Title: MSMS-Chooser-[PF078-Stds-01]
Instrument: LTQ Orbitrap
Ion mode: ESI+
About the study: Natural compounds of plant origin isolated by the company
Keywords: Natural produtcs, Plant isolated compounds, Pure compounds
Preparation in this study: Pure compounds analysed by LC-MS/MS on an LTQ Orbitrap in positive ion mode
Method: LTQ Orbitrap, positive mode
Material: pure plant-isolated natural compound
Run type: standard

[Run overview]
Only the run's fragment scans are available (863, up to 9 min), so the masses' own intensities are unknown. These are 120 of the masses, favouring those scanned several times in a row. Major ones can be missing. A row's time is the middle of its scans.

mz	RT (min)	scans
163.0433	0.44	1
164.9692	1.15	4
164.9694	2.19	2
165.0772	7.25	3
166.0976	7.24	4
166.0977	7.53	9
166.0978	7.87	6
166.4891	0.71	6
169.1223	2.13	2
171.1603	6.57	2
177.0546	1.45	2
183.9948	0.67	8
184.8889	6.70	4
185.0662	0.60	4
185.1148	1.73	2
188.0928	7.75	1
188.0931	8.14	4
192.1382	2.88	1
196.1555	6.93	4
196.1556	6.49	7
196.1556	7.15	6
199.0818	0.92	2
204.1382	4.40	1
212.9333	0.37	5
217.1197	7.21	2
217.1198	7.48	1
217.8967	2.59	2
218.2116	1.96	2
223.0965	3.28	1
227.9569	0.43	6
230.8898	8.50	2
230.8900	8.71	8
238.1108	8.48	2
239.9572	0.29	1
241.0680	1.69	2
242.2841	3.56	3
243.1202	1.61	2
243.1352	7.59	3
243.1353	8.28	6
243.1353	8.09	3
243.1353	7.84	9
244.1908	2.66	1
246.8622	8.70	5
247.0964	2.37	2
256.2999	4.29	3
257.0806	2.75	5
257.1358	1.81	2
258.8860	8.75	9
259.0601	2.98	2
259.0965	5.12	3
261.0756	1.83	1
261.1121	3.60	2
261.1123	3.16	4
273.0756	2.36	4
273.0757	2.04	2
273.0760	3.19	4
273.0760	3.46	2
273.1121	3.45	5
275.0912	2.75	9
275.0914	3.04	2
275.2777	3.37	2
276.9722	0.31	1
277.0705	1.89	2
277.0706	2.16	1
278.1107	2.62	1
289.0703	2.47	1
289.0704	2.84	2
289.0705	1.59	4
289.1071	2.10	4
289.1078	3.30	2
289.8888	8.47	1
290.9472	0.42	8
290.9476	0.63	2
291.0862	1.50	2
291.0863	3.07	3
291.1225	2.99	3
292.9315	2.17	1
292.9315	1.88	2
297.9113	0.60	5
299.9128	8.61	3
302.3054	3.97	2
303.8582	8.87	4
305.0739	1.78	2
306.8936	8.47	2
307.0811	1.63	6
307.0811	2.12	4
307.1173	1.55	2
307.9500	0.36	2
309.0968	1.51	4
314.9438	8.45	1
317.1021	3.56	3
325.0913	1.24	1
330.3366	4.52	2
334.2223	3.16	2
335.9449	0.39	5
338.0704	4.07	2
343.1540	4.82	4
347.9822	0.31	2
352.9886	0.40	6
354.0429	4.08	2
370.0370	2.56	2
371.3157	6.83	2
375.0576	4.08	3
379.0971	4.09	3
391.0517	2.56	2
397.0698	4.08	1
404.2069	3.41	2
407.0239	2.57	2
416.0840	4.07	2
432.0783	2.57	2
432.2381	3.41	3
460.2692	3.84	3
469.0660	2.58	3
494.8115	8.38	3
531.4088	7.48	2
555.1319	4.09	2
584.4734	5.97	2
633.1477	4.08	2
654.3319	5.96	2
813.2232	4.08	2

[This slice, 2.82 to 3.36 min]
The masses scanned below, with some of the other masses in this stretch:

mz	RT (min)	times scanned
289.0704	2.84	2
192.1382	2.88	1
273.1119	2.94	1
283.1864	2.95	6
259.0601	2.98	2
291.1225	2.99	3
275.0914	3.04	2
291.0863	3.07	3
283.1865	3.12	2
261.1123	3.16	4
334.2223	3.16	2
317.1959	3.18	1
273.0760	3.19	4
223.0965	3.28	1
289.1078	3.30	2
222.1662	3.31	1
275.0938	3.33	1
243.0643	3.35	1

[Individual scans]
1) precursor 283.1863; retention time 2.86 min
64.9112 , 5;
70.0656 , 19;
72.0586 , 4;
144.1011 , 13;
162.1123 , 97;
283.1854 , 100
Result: Likely Bis-tris propane, OCC(CO)(CO)NCCCNC(CO)(CO)CO (C11H26N2O6, [M+H]+). Class: Organonitrogen compounds.
Fragment ions: m/z 283.1854 C11H27N2O6+ (precursor) | m/z 162.1123 C7H16NO3+ (*CCCNC(CO)(CO)CO) | m/z 144.1011 C7H14NO2+ | m/z 70.0656 C4H8N+
Ranked candidates for C11H26N2O6 [M+H]+: Bis-tris propane, OCC(CO)(CO)NCCCNC(CO)(CO)CO (0.73) | none of these (0.27)

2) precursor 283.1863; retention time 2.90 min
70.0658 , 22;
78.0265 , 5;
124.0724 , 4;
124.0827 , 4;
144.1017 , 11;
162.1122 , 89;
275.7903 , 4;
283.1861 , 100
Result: Likely Bis-tris propane, OCC(CO)(CO)NCCCNC(CO)(CO)CO (C11H26N2O6, [M+H]+). Class: Organonitrogen compounds.
Fragment ions: m/z 283.1861 C11H27N2O6+ (precursor) | m/z 162.1122 C7H16NO3+ (*CCCNC(CO)(CO)CO) | m/z 144.1017 C7H14NO2+ | m/z 70.0658 C4H8N+
Ranked candidates for C11H26N2O6 [M+H]+: Bis-tris propane, OCC(CO)(CO)NCCCNC(CO)(CO)CO (0.72) | none of these (0.28)

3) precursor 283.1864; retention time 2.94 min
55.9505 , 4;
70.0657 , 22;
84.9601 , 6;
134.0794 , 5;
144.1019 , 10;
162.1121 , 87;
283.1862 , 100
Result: Likely Bis-tris propane, OCC(CO)(CO)NCCCNC(CO)(CO)CO (C11H26N2O6, [M+H]+). Class: Organonitrogen compounds.
Fragment ions: m/z 283.1862 C11H27N2O6+ (precursor) | m/z 162.1121 C7H16NO3+ (*CCCNC(CO)(CO)CO) | m/z 144.1019 C7H14NO2+ | m/z 70.0657 C4H8N+
Ranked candidates for C11H26N2O6 [M+H]+: Bis-tris propane, OCC(CO)(CO)NCCCNC(CO)(CO)CO (0.72) | none of these (0.28)

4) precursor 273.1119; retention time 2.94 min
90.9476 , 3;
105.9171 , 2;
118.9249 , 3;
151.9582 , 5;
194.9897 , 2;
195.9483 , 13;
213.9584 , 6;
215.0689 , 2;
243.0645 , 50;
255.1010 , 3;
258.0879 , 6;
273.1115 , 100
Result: Ion C16H17O4+, likely [M+H]+ of C16H16O4; structure open.
Fragment ions: m/z 273.1115 C16H17O4+ (precursor) | m/z 258.0879 C15H14O4+• | m/z 255.1010 C16H15O3+ (loss of H2O) | m/z 243.0645 C14H11O4+ (loss of C2H6) | m/z 215.0689 C13H11O3+ (loss of C3H6O)

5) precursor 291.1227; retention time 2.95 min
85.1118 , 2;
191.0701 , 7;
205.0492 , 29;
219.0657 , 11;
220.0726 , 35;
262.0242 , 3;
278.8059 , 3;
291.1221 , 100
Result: Ion C16H19O5+, likely [M+H]+ of C16H18O5; structure open. Class: Coumarins and derivatives.
Fragment ions: m/z 291.1221 C16H19O5+ (precursor) | m/z 220.0726 C12H12O4+• | m/z 219.0657 C12H11O4+ (loss of C4H8O) | m/z 205.0492 C11H9O4+ (loss of C5H10O) | m/z 191.0701 C11H11O3+ (loss of C5H8O2)
Ranked candidates for C16H18O5 [M+H]+: Toddanol, C=C(C)C(O)Cc1c(OC)cc2oc(=O)ccc2c1OC (0.10) | none of these (0.90)

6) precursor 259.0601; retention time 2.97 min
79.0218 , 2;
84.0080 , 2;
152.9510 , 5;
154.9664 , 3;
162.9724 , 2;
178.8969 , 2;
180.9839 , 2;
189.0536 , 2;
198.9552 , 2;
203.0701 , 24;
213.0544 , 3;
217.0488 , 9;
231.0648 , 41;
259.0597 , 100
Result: Ion C14H11O5+, likely [M+H]+ of C14H10O5; structure open.
Fragment ions: m/z 259.0597 C14H11O5+ (precursor) | m/z 231.0648 C13H11O4+ (loss of CO) | m/z 217.0488 C12H9O4+ (loss of C2H2O) | m/z 213.0544 C13H9O3+ (loss of CH2O2) | m/z 203.0701 C12H11O3+ (loss of C2O2) | m/z 189.0536 C11H9O3+ (loss of C3H2O2)

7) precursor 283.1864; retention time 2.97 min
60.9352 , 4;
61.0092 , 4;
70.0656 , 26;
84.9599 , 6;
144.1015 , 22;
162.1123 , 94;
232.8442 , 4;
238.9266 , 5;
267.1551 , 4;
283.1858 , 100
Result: Likely Bis-tris propane, OCC(CO)(CO)NCCCNC(CO)(CO)CO (C11H26N2O6, [M+H]+). Class: Organonitrogen compounds.
Fragment ions: m/z 283.1858 C11H27N2O6+ (precursor) | m/z 267.1551 C10H23N2O6+ (loss of CH4) | m/z 162.1123 C7H16NO3+ (*CCCNC(CO)(CO)CO) | m/z 144.1015 C7H14NO2+ | m/z 70.0656 C4H8N+
Ranked candidates for C11H26N2O6 [M+H]+: Bis-tris propane, OCC(CO)(CO)NCCCNC(CO)(CO)CO (0.72) | none of these (0.28)

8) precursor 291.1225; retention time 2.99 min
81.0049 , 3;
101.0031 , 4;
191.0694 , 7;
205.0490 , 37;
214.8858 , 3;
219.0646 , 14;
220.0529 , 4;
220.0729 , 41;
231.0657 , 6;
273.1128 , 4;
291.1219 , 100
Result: Ion C16H19O5+, likely [M+H]+ of C16H18O5; structure open.
Fragment ions: m/z 291.1219 C16H19O5+ (precursor) | m/z 273.1128 C16H17O4+ (loss of H2O) | m/z 231.0657 C13H11O4+ (loss of C3H8O) | m/z 220.0729 C12H12O4+• | m/z 219.0646 C12H11O4+ (loss of C4H8O) | m/z 205.0490 C11H9O4+ (loss of C5H10O) | m/z 191.0694 C11H11O3+ (loss of C5H8O2)

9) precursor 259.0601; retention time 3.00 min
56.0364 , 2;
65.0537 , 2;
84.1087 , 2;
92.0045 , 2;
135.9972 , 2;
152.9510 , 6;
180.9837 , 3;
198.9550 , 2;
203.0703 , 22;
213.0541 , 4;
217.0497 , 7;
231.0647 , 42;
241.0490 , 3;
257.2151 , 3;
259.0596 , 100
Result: Ion C14H11O5+, likely [M+H]+ of C14H10O5; structure open.
Fragment ions: m/z 259.0596 C14H11O5+ (precursor) | m/z 241.0490 C14H9O4+ (loss of H2O) | m/z 231.0647 C13H11O4+ (loss of CO) | m/z 217.0497 C12H9O4+ (loss of C2H2O) | m/z 213.0541 C13H9O3+ (loss of CH2O2) | m/z 203.0703 C12H11O3+ (loss of C2O2)

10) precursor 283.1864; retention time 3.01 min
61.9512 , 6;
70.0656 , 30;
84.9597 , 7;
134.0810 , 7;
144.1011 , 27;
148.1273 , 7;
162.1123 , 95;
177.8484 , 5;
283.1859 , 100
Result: Likely Bis-tris propane, OCC(CO)(CO)NCCCNC(CO)(CO)CO (C11H26N2O6, [M+H]+). Class: Organonitrogen compounds.
Fragment ions: m/z 283.1859 C11H27N2O6+ (precursor) | m/z 162.1123 C7H16NO3+ (*CCCNC(CO)(CO)CO) | m/z 144.1011 C7H14NO2+ | m/z 134.0810 C5H12NO3+ (*CNC(CO)(CO)CO) | m/z 70.0656 C4H8N+
Ranked candidates for C11H26N2O6 [M+H]+: Bis-tris propane, OCC(CO)(CO)NCCCNC(CO)(CO)CO (0.72) | none of these (0.28)

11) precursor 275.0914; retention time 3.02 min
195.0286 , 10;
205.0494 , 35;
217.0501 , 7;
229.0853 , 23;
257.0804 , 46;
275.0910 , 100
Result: Ion C15H15O5+, likely [M+H]+ of C15H14O5; structure open.
Fragment ions: m/z 275.0910 C15H15O5+ (precursor) | m/z 257.0804 C15H13O4+ (loss of H2O) | m/z 229.0853 C14H13O3+ (loss of CH2O2) | m/z 217.0501 C12H9O4+ (loss of C3H6O) | m/z 205.0494 C11H9O4+ (loss of C4H6O) | m/z 195.0286 C9H7O5+ (loss of C6H8)

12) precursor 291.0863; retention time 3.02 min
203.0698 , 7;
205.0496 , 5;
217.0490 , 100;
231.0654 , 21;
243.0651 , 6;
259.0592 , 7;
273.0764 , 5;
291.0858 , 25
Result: Ion C15H15O6+, likely [M+H]+ of C15H14O6; structure open.
Fragment ions: m/z 291.0858 C15H15O6+ (precursor) | m/z 273.0764 C15H13O5+ (loss of H2O) | m/z 259.0592 C14H11O5+ (loss of CH4O) | m/z 243.0651 C14H11O4+ (loss of CH4O2) | m/z 231.0654 C13H11O4+ (loss of C2H4O2) | m/z 217.0490 C12H9O4+ (loss of C3H6O2) | m/z 205.0496 C11H9O4+ (loss of C4H6O2) | m/z 203.0698 C12H11O3+ (loss of C3H4O3)

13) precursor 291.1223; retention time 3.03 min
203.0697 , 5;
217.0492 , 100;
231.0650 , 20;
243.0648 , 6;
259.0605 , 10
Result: Ion C16H19O5+, likely [M+H]+ of C16H18O5; structure open.
Fragment ions: m/z 243.0648 C14H11O4+ | m/z 231.0650 C13H11O4+ (loss of C3H8O) | m/z 217.0492 C12H9O4+ (loss of C4H10O) | m/z 203.0697 C12H11O3+ (loss of C4H8O2)
Ranked candidates for C16H18O5 [M+H]+: CC(C)=CCC(O)C1CC(=O)c2c(O)ccc(O)c2C1=O (0.23) | none of these (0.77)

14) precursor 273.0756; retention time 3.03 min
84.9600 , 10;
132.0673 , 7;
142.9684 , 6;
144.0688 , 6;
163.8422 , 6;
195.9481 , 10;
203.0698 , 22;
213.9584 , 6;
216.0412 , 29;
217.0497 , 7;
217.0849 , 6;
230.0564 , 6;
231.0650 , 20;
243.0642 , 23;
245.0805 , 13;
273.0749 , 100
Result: Ion C15H13O5+, likely [M+H]+ of C15H12O5; structure open.
Fragment ions: m/z 273.0749 C15H13O5+ (precursor) | m/z 245.0805 C14H13O4+ (loss of CO) | m/z 243.0642 C14H11O4+ (loss of CH2O) | m/z 231.0650 C13H11O4+ (loss of C2H2O) | m/z 230.0564 C13H10O4+• | m/z 217.0849 C13H13O3+ (loss of C2O2) | m/z 217.0497 C12H9O4+ (loss of C3H4O) | m/z 216.0412 C12H8O4+• | m/z 203.0698 C12H11O3+ (loss of C3H2O2)

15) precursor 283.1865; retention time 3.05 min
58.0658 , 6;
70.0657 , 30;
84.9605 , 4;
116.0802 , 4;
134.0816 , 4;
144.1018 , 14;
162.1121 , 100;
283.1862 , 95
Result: Likely Bis-tris propane, OCC(CO)(CO)NCCCNC(CO)(CO)CO (C11H26N2O6, [M+H]+). Class: Organonitrogen compounds.
Fragment ions: m/z 283.1862 C11H27N2O6+ (precursor) | m/z 162.1121 C7H16NO3+ (*CCCNC(CO)(CO)CO) | m/z 144.1018 C7H14NO2+ | m/z 134.0816 C5H12NO3+ (*CNC(CO)(CO)CO) | m/z 70.0657 C4H8N+ | m/z 58.0658 C3H8N+
Ranked candidates for C11H26N2O6 [M+H]+: Bis-tris propane, OCC(CO)(CO)NCCCNC(CO)(CO)CO (0.71) | none of these (0.29)

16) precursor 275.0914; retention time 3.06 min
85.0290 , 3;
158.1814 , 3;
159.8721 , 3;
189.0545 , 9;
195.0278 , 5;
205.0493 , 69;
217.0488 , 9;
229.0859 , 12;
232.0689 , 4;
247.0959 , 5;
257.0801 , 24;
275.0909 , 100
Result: The ion is C15H15O5+.
Fragment ions: m/z 275.0909 C15H15O5+ (precursor) | m/z 257.0801 C15H13O4+ (loss of H2O) | m/z 247.0959 C14H15O4+ (loss of CO) | m/z 229.0859 C14H13O3+ (loss of CH2O2) | m/z 217.0488 C12H9O4+ (loss of C3H6O) | m/z 205.0493 C11H9O4+ (loss of C4H6O) | m/z 195.0278 C9H7O5+ (loss of C6H8) | m/z 189.0545 C11H9O3+ (loss of C4H6O2) | m/z 85.0290 C4H5O2+ (loss of C11H10O3)

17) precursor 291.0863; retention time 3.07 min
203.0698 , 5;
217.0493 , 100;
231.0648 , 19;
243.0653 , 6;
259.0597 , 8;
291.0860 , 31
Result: Ion C15H15O6+, likely [M+H]+ of C15H14O6; structure open.
Fragment ions: m/z 291.0860 C15H15O6+ (precursor) | m/z 259.0597 C14H11O5+ (loss of CH4O) | m/z 243.0653 C14H11O4+ (loss of CH4O2) | m/z 231.0648 C13H11O4+ (loss of C2H4O2) | m/z 217.0493 C12H9O4+ (loss of C3H6O2) | m/z 203.0698 C12H11O3+ (loss of C3H4O3)

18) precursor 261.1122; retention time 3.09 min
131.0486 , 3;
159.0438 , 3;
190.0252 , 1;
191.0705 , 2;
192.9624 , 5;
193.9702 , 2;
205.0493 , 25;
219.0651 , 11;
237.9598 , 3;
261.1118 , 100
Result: The ion is C15H17O4+. Class: Coumarins and derivatives.
Fragment ions: m/z 261.1118 C15H17O4+ (precursor) | m/z 219.0651 C12H11O4+ (loss of C3H6) | m/z 205.0493 C11H9O4+ (loss of C4H8) | m/z 191.0705 C11H11O3+ (loss of C4H6O) | m/z 159.0438 C10H7O2+ (loss of C5H10O2) | m/z 131.0486 C9H7O+ (loss of C6H10O3)

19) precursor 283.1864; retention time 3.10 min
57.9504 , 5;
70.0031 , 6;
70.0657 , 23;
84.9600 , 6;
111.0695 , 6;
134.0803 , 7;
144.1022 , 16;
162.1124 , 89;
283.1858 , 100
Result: Likely Bis-tris propane, OCC(CO)(CO)NCCCNC(CO)(CO)CO (C11H26N2O6, [M+H]+). Class: Organonitrogen compounds.
Fragment ions: m/z 283.1858 C11H27N2O6+ (precursor) | m/z 162.1124 C7H16NO3+ (*CCCNC(CO)(CO)CO) | m/z 144.1022 C7H14NO2+ | m/z 134.0803 C5H12NO3+ (*CNC(CO)(CO)CO) | m/z 70.0657 C4H8N+
Ranked candidates for C11H26N2O6 [M+H]+: Bis-tris propane, OCC(CO)(CO)NCCCNC(CO)(CO)CO (0.72) | none of these (0.28)

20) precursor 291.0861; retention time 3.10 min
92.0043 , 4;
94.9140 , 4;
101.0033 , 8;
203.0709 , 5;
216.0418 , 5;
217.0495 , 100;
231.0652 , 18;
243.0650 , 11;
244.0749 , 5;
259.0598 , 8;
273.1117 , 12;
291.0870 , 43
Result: Ion C15H15O6+, likely [M+H]+ of C15H14O6; structure open.
Fragment ions: m/z 291.0870 C15H15O6+ (precursor) | m/z 259.0598 C14H11O5+ (loss of CH4O) | m/z 243.0650 C14H11O4+ (loss of CH4O2) | m/z 231.0652 C13H11O4+ (loss of C2H4O2) | m/z 217.0495 C12H9O4+ (loss of C3H6O2) | m/z 203.0709 C12H11O3+ (loss of C3H4O3)

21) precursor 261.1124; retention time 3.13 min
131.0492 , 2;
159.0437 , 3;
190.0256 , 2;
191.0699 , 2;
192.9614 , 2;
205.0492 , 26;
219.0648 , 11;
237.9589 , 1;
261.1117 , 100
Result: The ion is C15H17O4+. Class: Coumarins and derivatives.
Fragment ions: m/z 261.1117 C15H17O4+ (precursor) | m/z 219.0648 C12H11O4+ (loss of C3H6) | m/z 205.0492 C11H9O4+ (loss of C4H8) | m/z 191.0699 C11H11O3+ (loss of C4H6O) | m/z 159.0437 C10H7O2+ (loss of C5H10O2) | m/z 131.0492 C9H7O+ (loss of C6H10O3)

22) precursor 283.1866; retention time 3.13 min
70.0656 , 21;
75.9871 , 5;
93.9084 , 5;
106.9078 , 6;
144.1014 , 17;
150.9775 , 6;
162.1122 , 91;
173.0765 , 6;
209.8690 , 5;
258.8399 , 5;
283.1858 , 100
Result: Likely Bis-tris propane, OCC(CO)(CO)NCCCNC(CO)(CO)CO (C11H26N2O6, [M+H]+). Class: Organonitrogen compounds.
Fragment ions: m/z 283.1858 C11H27N2O6+ (precursor) | m/z 162.1122 C7H16NO3+ (*CCCNC(CO)(CO)CO) | m/z 144.1014 C7H14NO2+ | m/z 70.0656 C4H8N+
Ranked candidates for C11H26N2O6 [M+H]+: Bis-tris propane, OCC(CO)(CO)NCCCNC(CO)(CO)CO (0.71) | none of these (0.29)

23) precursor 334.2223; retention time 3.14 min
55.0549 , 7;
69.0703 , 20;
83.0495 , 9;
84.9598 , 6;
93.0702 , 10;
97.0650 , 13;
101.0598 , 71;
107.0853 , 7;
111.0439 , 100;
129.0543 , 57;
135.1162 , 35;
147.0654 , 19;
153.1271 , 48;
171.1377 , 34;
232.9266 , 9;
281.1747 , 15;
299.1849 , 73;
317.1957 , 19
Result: Ion C16H32NO6+, likely [M+NH4]+ of C16H28O6; structure open.
Fragment ions: m/z 317.1957 C16H29O6+ (loss of NH3) | m/z 299.1849 C16H27O5+ (loss of H2O + NH3) | m/z 281.1747 C16H25O4+ (loss of 2 H2O + NH3) | m/z 171.1377 C10H19O2+ (loss of C6H13NO4) | m/z 153.1271 C10H17O+ (loss of C6H15NO5) | m/z 147.0654 C6H11O4+ (loss of C10H21NO2) | m/z 135.1162 C10H15+ | m/z 129.0543 C6H9O3+ | m/z 111.0439 C6H7O2+ | m/z 107.0853 C8H11+ | m/z 101.0598 C5H9O2+ | m/z 97.0650 C6H9O+ | m/z 93.0702 C7H9+ | m/z 83.0495 C5H7O+ | m/z 69.0703 C5H9+ | m/z 55.0549 C4H7+
Ranked candidates for C16H28O6 [M+NH4]+: O=C(O)CCCCCCCCCOC(=O)CCCCC(=O)O (in silico) (0.17) | none of these (0.83)

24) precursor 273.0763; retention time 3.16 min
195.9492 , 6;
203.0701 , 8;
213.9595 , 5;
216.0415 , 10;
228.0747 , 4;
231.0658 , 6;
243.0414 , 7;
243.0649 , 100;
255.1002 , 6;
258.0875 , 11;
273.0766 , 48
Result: Ion formula probably C15H13O5+.
Fragment ions: m/z 273.0766 C15H13O5+ (precursor) | m/z 243.0649 C14H11O4+ (loss of CH2O) | m/z 231.0658 C13H11O4+ (loss of C2H2O) | m/z 216.0415 C12H8O4+• | m/z 203.0701 C12H11O3+ (loss of C3H2O2)

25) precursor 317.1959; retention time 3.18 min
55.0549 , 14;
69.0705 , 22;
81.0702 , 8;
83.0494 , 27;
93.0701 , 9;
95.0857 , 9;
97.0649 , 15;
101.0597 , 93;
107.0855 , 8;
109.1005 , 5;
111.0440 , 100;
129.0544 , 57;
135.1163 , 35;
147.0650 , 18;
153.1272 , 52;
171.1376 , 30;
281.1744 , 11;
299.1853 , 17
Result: Appears at about the same time as scan 23, and together they fit one molecule, C16H28O6, as [M+NH4]+ there and [M+H]+ here. So this ion is probably C16H29O6+.
Fragment ions: m/z 299.1853 C16H27O5+ (loss of H2O) | m/z 281.1744 C16H25O4+ (loss of 2 H2O) | m/z 171.1376 C10H19O2+ (loss of C6H10O4) | m/z 153.1272 C10H17O+ (loss of C6H12O5) | m/z 147.0650 C6H11O4+ (loss of C10H18O2) | m/z 135.1163 C10H15+ (loss of C6H14O6) | m/z 129.0544 C6H9O3+ (loss of C10H20O3) | m/z 111.0440 C6H7O2+ | m/z 109.1005 C8H13+ | m/z 107.0855 C8H11+ | m/z 101.0597 C5H9O2+ | m/z 97.0649 C6H9O+ | m/z 95.0857 C7H11+ | m/z 93.0701 C7H9+ | m/z 83.0494 C5H7O+ | m/z 81.0702 C6H9+ | m/z 69.0705 C5H9+ | m/z 55.0549 C4H7+

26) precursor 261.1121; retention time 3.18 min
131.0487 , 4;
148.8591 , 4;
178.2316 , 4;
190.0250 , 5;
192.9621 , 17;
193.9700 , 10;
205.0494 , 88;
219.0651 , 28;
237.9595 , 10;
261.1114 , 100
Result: Ion C15H17O4+, likely [M+H]+ of C15H16O4; structure open. Class: Coumarins and derivatives.
Fragment ions: m/z 261.1114 C15H17O4+ (precursor) | m/z 219.0651 C12H11O4+ (loss of C3H6) | m/z 205.0494 C11H9O4+ (loss of C4H8) | m/z 131.0487 C9H7O+ (loss of C6H10O3)

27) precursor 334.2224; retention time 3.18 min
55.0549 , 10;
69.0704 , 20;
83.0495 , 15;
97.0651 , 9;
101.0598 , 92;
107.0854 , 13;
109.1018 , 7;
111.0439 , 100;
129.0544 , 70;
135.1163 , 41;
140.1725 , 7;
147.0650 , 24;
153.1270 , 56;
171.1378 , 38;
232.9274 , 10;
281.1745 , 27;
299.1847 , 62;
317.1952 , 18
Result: Ion C16H32NO6+, likely [M+NH4]+ of C16H28O6; structure open.
Fragment ions: m/z 317.1952 C16H29O6+ (loss of NH3) | m/z 299.1847 C16H27O5+ (loss of H2O + NH3) | m/z 281.1745 C16H25O4+ (loss of 2 H2O + NH3) | m/z 171.1378 C10H19O2+ (loss of C6H13NO4) | m/z 153.1270 C10H17O+ (loss of C6H15NO5) | m/z 147.0650 C6H11O4+ (loss of C10H21NO2) | m/z 135.1163 C10H15+ | m/z 129.0544 C6H9O3+ | m/z 111.0439 C6H7O2+ | m/z 109.1018 C8H13+ | m/z 107.0854 C8H11+ | m/z 101.0598 C5H9O2+ | m/z 97.0651 C6H9O+ | m/z 83.0495 C5H7O+ | m/z 69.0704 C5H9+ | m/z 55.0549 C4H7+
Ranked candidates for C16H28O6 [M+NH4]+: O=C(O)CCCCCCCCCOC(=O)CCCCC(=O)O (in silico) (0.17) | none of these (0.83)

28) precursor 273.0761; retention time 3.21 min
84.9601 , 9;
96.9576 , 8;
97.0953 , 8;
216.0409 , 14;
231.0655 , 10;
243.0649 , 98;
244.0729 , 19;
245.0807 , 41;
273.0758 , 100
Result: Ion formula probably C15H13O5+.
Fragment ions: m/z 273.0758 C15H13O5+ (precursor) | m/z 245.0807 C14H13O4+ (loss of CO) | m/z 244.0729 C14H12O4+• | m/z 243.0649 C14H11O4+ (loss of CH2O) | m/z 231.0655 C13H11O4+ (loss of C2H2O) | m/z 216.0409 C12H8O4+•
Ranked candidates for C15H16O7 [M+H-2H2O]+: COc1cc(O)c2c(c1O)C(=O)C1CC(C)(O)OCC1C2=O (0.14) | none of these (0.86)

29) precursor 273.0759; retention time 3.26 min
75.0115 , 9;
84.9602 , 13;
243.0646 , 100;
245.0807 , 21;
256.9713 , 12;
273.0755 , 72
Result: Ion C15H13O5+, likely [M+H]+ of C15H12O5; structure open.
Fragment ions: m/z 273.0755 C15H13O5+ (precursor) | m/z 245.0807 C14H13O4+ (loss of CO) | m/z 243.0646 C14H11O4+ (loss of CH2O)

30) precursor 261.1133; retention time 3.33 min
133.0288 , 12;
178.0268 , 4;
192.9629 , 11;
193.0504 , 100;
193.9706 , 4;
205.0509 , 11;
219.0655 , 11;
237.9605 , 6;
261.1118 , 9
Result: Ion C15H17O4+, likely [M+H]+ of C15H16O4; structure open. Class: Coumarins and derivatives.
Fragment ions: m/z 261.1118 C15H17O4+ (precursor) | m/z 219.0655 C12H11O4+ (loss of C3H6) | m/z 193.0504 C10H9O4+ (loss of C5H8) | m/z 133.0288 C8H5O2+ (loss of C7H12O2)

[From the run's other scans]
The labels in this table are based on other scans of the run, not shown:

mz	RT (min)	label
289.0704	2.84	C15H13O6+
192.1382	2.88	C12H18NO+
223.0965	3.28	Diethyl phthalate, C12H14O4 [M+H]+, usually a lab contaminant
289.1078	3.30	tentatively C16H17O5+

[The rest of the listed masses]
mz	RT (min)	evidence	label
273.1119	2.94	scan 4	probably C16H16O4 [M+H]+
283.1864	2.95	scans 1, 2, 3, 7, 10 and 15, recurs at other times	likely Bis-tris propane, C11H26N2O6 [M+H]+, usually a lab contaminant (perhaps background, or a peak's tail)
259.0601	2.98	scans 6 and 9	probably C14H10O5 [M+H]+
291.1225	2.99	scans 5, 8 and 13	probably C16H18O5 [M+H]+
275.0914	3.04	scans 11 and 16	probably C15H14O5 [M+H]+
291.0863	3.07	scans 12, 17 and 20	probably C15H14O6 [M+H]+
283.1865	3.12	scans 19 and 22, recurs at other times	likely Bis-tris propane, C11H26N2O6 [M+H]+, usually a lab contaminant (perhaps background, or a peak's tail)
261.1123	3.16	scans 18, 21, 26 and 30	probably C15H16O4 [M+H]+
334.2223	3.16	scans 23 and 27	probably C16H28O6 [M+NH4]+
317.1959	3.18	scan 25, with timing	probably [M+H]+ of the molecule that gives 334.2223 (C16H28O6)
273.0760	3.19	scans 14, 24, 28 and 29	probably C15H12O5 [M+H]+
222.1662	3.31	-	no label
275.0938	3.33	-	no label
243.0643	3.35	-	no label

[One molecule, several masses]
- At 3.16 min, 2 masses probably come from one molecule, C16H28O6: 334.2223 [M+NH4]+ and 317.1959 [M+H]+.